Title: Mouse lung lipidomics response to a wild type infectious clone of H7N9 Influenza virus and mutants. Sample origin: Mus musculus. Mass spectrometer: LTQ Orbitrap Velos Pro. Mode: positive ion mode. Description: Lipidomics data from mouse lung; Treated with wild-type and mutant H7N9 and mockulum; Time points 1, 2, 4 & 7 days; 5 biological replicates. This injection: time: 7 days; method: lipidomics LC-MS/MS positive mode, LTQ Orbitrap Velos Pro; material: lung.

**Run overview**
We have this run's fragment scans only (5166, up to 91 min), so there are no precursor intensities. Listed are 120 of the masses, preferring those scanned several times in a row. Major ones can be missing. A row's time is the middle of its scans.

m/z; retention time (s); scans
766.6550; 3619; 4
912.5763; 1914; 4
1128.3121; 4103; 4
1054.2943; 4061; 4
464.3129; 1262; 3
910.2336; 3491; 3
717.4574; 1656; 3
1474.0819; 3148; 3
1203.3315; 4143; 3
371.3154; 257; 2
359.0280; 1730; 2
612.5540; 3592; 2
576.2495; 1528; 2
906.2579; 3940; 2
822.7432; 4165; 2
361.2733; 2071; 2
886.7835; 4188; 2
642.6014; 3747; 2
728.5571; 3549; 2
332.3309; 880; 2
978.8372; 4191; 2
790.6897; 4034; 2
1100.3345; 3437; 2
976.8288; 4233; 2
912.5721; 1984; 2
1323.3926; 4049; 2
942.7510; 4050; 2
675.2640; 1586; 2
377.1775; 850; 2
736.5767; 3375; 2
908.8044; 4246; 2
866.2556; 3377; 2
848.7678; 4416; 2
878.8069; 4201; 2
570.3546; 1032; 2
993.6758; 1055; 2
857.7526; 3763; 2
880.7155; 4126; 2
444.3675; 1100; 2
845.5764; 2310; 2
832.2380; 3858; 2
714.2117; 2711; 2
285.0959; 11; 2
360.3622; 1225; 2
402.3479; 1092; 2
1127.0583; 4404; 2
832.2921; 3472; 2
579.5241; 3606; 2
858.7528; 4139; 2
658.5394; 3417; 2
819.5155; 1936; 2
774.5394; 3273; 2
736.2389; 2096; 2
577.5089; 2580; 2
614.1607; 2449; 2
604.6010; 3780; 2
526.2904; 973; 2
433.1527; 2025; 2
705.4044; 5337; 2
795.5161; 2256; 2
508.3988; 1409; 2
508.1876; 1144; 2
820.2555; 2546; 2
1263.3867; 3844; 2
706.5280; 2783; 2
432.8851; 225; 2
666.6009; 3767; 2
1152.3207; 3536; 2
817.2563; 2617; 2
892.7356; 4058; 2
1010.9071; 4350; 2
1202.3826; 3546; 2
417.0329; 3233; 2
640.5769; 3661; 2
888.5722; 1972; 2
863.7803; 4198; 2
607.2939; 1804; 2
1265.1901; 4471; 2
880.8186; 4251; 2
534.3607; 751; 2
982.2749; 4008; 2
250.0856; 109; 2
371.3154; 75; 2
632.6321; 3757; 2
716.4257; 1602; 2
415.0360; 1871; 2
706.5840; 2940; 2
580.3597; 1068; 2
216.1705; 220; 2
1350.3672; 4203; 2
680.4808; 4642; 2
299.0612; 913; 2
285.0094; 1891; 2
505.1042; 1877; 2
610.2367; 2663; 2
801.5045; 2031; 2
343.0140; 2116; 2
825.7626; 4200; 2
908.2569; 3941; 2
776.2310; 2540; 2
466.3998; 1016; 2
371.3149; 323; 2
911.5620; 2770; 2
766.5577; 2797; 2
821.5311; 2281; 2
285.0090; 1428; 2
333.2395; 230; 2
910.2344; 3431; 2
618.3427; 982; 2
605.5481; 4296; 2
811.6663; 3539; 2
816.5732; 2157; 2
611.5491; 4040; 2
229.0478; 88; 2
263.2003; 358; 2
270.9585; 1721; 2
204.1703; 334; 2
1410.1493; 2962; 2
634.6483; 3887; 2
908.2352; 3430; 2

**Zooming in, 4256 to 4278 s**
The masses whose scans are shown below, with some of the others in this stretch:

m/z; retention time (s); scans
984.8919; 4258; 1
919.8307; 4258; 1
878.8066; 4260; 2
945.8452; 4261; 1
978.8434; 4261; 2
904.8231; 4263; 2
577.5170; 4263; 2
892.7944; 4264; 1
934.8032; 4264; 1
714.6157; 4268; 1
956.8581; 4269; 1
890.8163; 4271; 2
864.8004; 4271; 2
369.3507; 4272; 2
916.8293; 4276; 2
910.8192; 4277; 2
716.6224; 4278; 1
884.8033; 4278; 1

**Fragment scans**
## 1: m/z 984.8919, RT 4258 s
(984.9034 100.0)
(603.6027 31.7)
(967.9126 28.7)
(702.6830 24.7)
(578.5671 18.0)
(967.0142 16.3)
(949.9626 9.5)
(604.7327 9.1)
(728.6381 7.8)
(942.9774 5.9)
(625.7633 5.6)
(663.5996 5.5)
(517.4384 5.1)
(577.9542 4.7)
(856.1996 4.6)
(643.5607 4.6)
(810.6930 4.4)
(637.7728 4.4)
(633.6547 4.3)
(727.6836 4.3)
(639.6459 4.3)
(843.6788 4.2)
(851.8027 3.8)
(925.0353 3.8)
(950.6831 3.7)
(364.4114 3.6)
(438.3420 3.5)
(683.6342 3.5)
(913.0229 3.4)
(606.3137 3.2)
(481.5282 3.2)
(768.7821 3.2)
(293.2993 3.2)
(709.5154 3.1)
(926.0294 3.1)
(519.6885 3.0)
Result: Ion formula probably C63H118NO6+.

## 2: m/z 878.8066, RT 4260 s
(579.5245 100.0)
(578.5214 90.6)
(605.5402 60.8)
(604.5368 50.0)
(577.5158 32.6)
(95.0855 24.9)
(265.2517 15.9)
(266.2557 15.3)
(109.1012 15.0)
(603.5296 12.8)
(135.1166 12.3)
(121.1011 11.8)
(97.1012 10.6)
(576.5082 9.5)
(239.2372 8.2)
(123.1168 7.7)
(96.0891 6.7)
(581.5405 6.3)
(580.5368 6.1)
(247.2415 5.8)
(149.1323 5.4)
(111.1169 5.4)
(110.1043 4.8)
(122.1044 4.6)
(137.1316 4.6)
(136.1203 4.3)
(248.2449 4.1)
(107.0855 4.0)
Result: Ion formula probably C55H106NO6+. The selected precursor is its M+2 isotope peak. (p = 0.83)

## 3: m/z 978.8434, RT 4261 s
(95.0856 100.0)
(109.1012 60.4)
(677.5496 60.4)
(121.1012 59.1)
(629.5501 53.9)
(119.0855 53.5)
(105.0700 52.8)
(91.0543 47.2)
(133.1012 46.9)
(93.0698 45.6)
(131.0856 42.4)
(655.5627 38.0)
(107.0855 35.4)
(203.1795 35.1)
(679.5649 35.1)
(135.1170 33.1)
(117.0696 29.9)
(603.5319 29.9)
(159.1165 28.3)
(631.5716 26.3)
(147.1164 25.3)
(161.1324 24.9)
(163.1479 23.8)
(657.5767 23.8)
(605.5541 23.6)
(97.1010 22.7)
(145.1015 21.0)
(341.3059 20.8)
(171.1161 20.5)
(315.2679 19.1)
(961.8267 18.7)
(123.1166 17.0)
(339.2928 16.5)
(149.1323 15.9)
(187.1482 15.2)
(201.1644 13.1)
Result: The ion is C63H112NO6+. (p = 0.98). Likely class: Glycerolipids.
Peaks: 679.5649 C45H75O4+; 677.5496 C45H73O4+; 655.5627 C43H75O4+; 629.5501 C41H73O4+; 605.5541 C42H71NO+•; 603.5319 C39H71O4+; 341.3059 C21H41O3+; 339.2928 C24H37N+•; 315.2679 C22H35O+; 203.1795 C15H23+; 201.1644 C15H21+; 187.1482 C14H19+; 171.1161 C13H15+; 163.1479 C12H19+; 161.1324 C12H17+; 159.1165 C12H15+; 149.1323 C11H17+; 147.1164 C11H15+; 145.1015 C11H13+; 135.1170 C10H15+; 133.1012 C10H13+; 131.0856 C10H11+; 123.1166 C9H15+; 121.1012 C9H13+; 119.0855 C9H11+; 117.0696 C9H9+; 109.1012 C8H13+; 107.0855 C8H11+; 105.0700 C8H9+; 97.1010 C7H13+; 95.0856 C7H11+; 93.0698 C7H9+; 91.0543 C7H7+

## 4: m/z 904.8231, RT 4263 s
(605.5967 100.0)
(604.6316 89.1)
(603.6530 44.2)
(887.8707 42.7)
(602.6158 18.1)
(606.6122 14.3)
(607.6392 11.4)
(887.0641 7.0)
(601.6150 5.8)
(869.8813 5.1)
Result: Ion formula probably C57H108NO6+. The selected precursor is its M+2 isotope peak.

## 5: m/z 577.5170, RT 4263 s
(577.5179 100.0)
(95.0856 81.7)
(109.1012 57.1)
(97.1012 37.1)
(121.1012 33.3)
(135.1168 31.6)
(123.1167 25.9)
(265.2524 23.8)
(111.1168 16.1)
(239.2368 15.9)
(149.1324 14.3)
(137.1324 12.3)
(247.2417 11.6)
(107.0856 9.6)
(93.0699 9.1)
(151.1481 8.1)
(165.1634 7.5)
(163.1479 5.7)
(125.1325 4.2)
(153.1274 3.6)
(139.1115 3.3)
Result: The ion is C37H69O4+. (p = 1.00). Likely class: Glycerolipids.
Peaks: 577.5179 precursor; 265.2524 C18H33O+; 247.2417 C18H31+; 239.2368 C16H31O+; 165.1634 C12H21+; 163.1479 C12H19+; 153.1274 C10H17O+; 151.1481 C11H19+; 149.1324 C11H17+; 139.1115 C9H15O+; 137.1324 C10H17+; 135.1168 C10H15+; 125.1325 C9H17+; 123.1167 C9H15+; 121.1012 C9H13+; 111.1168 C8H15+; 109.1012 C8H13+; 107.0856 C8H11+; 97.1012 C7H13+; 95.0856 C7H11+; 93.0699 C7H9+

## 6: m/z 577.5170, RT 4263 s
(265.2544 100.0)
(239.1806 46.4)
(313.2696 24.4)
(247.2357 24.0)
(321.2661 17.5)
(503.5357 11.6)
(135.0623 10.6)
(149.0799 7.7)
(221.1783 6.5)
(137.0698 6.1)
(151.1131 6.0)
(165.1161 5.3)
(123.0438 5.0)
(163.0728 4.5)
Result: Ion formula probably C37H69O4+. A better scan would help confirm this.

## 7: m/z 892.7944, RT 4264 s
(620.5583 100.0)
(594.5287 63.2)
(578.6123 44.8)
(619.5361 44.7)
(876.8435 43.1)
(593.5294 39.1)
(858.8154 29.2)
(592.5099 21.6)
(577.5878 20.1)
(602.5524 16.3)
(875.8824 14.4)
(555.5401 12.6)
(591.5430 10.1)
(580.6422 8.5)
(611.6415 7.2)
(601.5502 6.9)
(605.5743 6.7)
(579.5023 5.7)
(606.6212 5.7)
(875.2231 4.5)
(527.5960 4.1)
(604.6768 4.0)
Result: Ion formula probably C55H106NO7+.

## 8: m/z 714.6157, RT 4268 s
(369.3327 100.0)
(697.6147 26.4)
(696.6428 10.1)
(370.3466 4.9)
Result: Ion formula probably C49H80NO2+. A better scan would help confirm this. Much of the strong signal is not assigned to this ion.

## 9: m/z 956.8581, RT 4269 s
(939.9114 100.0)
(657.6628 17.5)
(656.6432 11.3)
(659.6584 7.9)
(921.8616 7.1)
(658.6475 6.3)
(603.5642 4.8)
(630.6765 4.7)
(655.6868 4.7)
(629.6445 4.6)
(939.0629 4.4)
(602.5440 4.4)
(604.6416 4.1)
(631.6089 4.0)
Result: Ion formula probably C61H114NO6+. A better scan would help confirm this. Much of the strong signal is not assigned to this ion.

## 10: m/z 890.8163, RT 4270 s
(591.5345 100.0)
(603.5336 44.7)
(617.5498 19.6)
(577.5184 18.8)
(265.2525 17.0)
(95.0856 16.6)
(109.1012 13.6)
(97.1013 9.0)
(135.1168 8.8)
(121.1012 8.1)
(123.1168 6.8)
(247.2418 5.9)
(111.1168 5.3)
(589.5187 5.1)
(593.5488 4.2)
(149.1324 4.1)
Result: Lipid: TG 53:2 (C56H104O6, [M+NH4]+).
Peaks: 617.5498 C40H73O4+; 603.5336 C39H71O4+; 593.5488 C38H73O4+; 591.5345 C38H71O4+; 589.5187 C38H69O4+; 577.5184 C37H69O4+; 265.2525 C18H33O+; 247.2418 C18H31+; 149.1324 C11H17+; 135.1168 C10H15+; 123.1168 C9H15+; 121.1012 C9H13+; 111.1168 C8H15+; 109.1012 C8H13+; 97.1013 C7H13+; 95.0856 C7H11+

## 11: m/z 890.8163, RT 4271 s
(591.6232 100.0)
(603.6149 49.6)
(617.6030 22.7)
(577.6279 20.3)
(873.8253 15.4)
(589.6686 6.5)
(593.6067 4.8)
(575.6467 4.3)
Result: The ion is C56H108NO6+. A better scan would help confirm this.

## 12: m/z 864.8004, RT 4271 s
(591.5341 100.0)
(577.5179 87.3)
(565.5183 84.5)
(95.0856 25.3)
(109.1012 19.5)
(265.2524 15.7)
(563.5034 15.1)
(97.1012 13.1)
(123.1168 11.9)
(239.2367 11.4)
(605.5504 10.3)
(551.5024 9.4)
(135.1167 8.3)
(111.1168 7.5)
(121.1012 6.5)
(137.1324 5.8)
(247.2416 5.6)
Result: [M+NH4]+ of TG 51:1, C54H102O6 (rule-based lipid annotation).
Peaks: 605.5504 C39H73O4+; 591.5341 C38H71O4+; 577.5179 C37H69O4+; 565.5183 C36H69O4+; 563.5034 C36H67O4+; 551.5024 C35H67O4+; 265.2524 C18H33O+; 247.2416 C18H31+; 239.2367 C16H31O+; 137.1324 C10H17+; 135.1167 C10H15+; 123.1168 C9H15+; 121.1012 C9H13+; 111.1168 C8H15+; 109.1012 C8H13+; 97.1012 C7H13+; 95.0856 C7H11+

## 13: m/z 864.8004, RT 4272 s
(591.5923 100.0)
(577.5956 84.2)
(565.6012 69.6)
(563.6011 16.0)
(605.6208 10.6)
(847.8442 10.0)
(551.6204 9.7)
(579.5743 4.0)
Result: The ion is C54H106NO6+. A better scan would help confirm this.

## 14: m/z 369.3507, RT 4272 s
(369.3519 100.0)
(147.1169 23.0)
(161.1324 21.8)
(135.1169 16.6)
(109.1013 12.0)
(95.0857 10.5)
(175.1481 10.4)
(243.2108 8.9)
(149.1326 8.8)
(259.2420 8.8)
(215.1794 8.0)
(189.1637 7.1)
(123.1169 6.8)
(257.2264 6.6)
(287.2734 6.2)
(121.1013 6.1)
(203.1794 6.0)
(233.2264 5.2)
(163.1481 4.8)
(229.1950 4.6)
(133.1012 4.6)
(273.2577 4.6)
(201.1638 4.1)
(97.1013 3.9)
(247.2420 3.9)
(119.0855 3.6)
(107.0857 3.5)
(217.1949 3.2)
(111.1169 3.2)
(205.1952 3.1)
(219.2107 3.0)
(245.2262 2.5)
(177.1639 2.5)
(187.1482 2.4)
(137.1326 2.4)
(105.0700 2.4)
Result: The ion is C27H45+. (p = 1.00). Likely class: Steroids and steroid derivatives.
Peaks: 369.3519 precursor; 287.2734 C21H35+ loss of C6H10; 273.2577 C20H33+ loss of C7H12; 259.2420 C19H31+; 257.2264 C19H29+; 247.2420 C18H31+; 245.2262 C18H29+; 243.2108 C18H27+; 233.2264 C17H29+; 229.1950 C17H25+; 219.2107 C16H27+; 217.1949 C16H25+; 215.1794 C16H23+; 205.1952 C15H25+; 203.1794 C15H23+; 201.1638 C15H21+; 189.1637 C14H21+; 187.1482 C14H19+; 177.1639 C13H21+; 175.1481 C13H19+; 163.1481 C12H19+; 161.1324 C12H17+; 149.1326 C11H17+; 147.1169 C11H15+; 137.1326 C10H17+; 135.1169 C10H15+; 133.1012 C10H13+; 123.1169 C9H15+; 121.1013 C9H13+; 119.0855 C9H11+; 111.1169 C8H15+; 109.1013 C8H13+; 107.0857 C8H11+; 105.0700 C8H9+; 97.1013 C7H13+; 95.0857 C7H11+

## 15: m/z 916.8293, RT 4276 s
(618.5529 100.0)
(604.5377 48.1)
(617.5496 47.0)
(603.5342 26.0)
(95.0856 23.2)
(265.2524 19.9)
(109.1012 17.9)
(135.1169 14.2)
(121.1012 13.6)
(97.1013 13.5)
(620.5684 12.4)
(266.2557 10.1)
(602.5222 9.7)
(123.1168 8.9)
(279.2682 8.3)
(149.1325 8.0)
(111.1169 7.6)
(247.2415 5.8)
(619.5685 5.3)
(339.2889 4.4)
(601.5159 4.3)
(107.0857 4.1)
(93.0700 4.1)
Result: triacylglycerol; TG 55:3; C58H106O6; [M+NH4]+.
Peaks: 619.5685 C40H75O4+; 617.5496 C40H73O4+; 603.5342 C39H71O4+; 339.2889 C21H39O3+; 279.2682 C19H35O+; 265.2524 C18H33O+; 247.2415 C18H31+; 149.1325 C11H17+; 135.1169 C10H15+; 123.1168 C9H15+; 121.1012 C9H13+; 111.1169 C8H15+; 109.1012 C8H13+; 107.0857 C8H11+; 97.1013 C7H13+; 95.0856 C7H11+; 93.0700 C7H9+

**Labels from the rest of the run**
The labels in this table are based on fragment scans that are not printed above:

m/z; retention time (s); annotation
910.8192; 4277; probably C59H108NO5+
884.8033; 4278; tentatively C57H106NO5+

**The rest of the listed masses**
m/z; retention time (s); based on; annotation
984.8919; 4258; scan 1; tentatively C63H118NO6+
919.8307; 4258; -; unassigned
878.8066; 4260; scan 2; perhaps an isotope peak of C55H106NO6+
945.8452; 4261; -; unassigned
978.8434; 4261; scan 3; C63H112NO6+
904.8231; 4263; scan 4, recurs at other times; perhaps an isotope peak of C57H108NO6+ (perhaps background, or a peak's tail)
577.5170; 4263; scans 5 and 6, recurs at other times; C37H69O4+ (perhaps background, or a peak's tail)
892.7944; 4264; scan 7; tentatively C55H106NO7+
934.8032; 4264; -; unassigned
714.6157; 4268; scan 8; tentatively C49H80NO2+ (the spectrum may be mixed)
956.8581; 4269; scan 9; tentatively C61H114NO6+ (the spectrum may be mixed)
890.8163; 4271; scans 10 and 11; TG 53:2, C56H104O6 [M+NH4]+
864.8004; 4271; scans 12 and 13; TG 51:1, C54H102O6 [M+NH4]+
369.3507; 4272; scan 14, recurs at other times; C27H45+ (perhaps background, or a peak's tail)
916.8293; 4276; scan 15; TG 55:3, C58H106O6 [M+NH4]+
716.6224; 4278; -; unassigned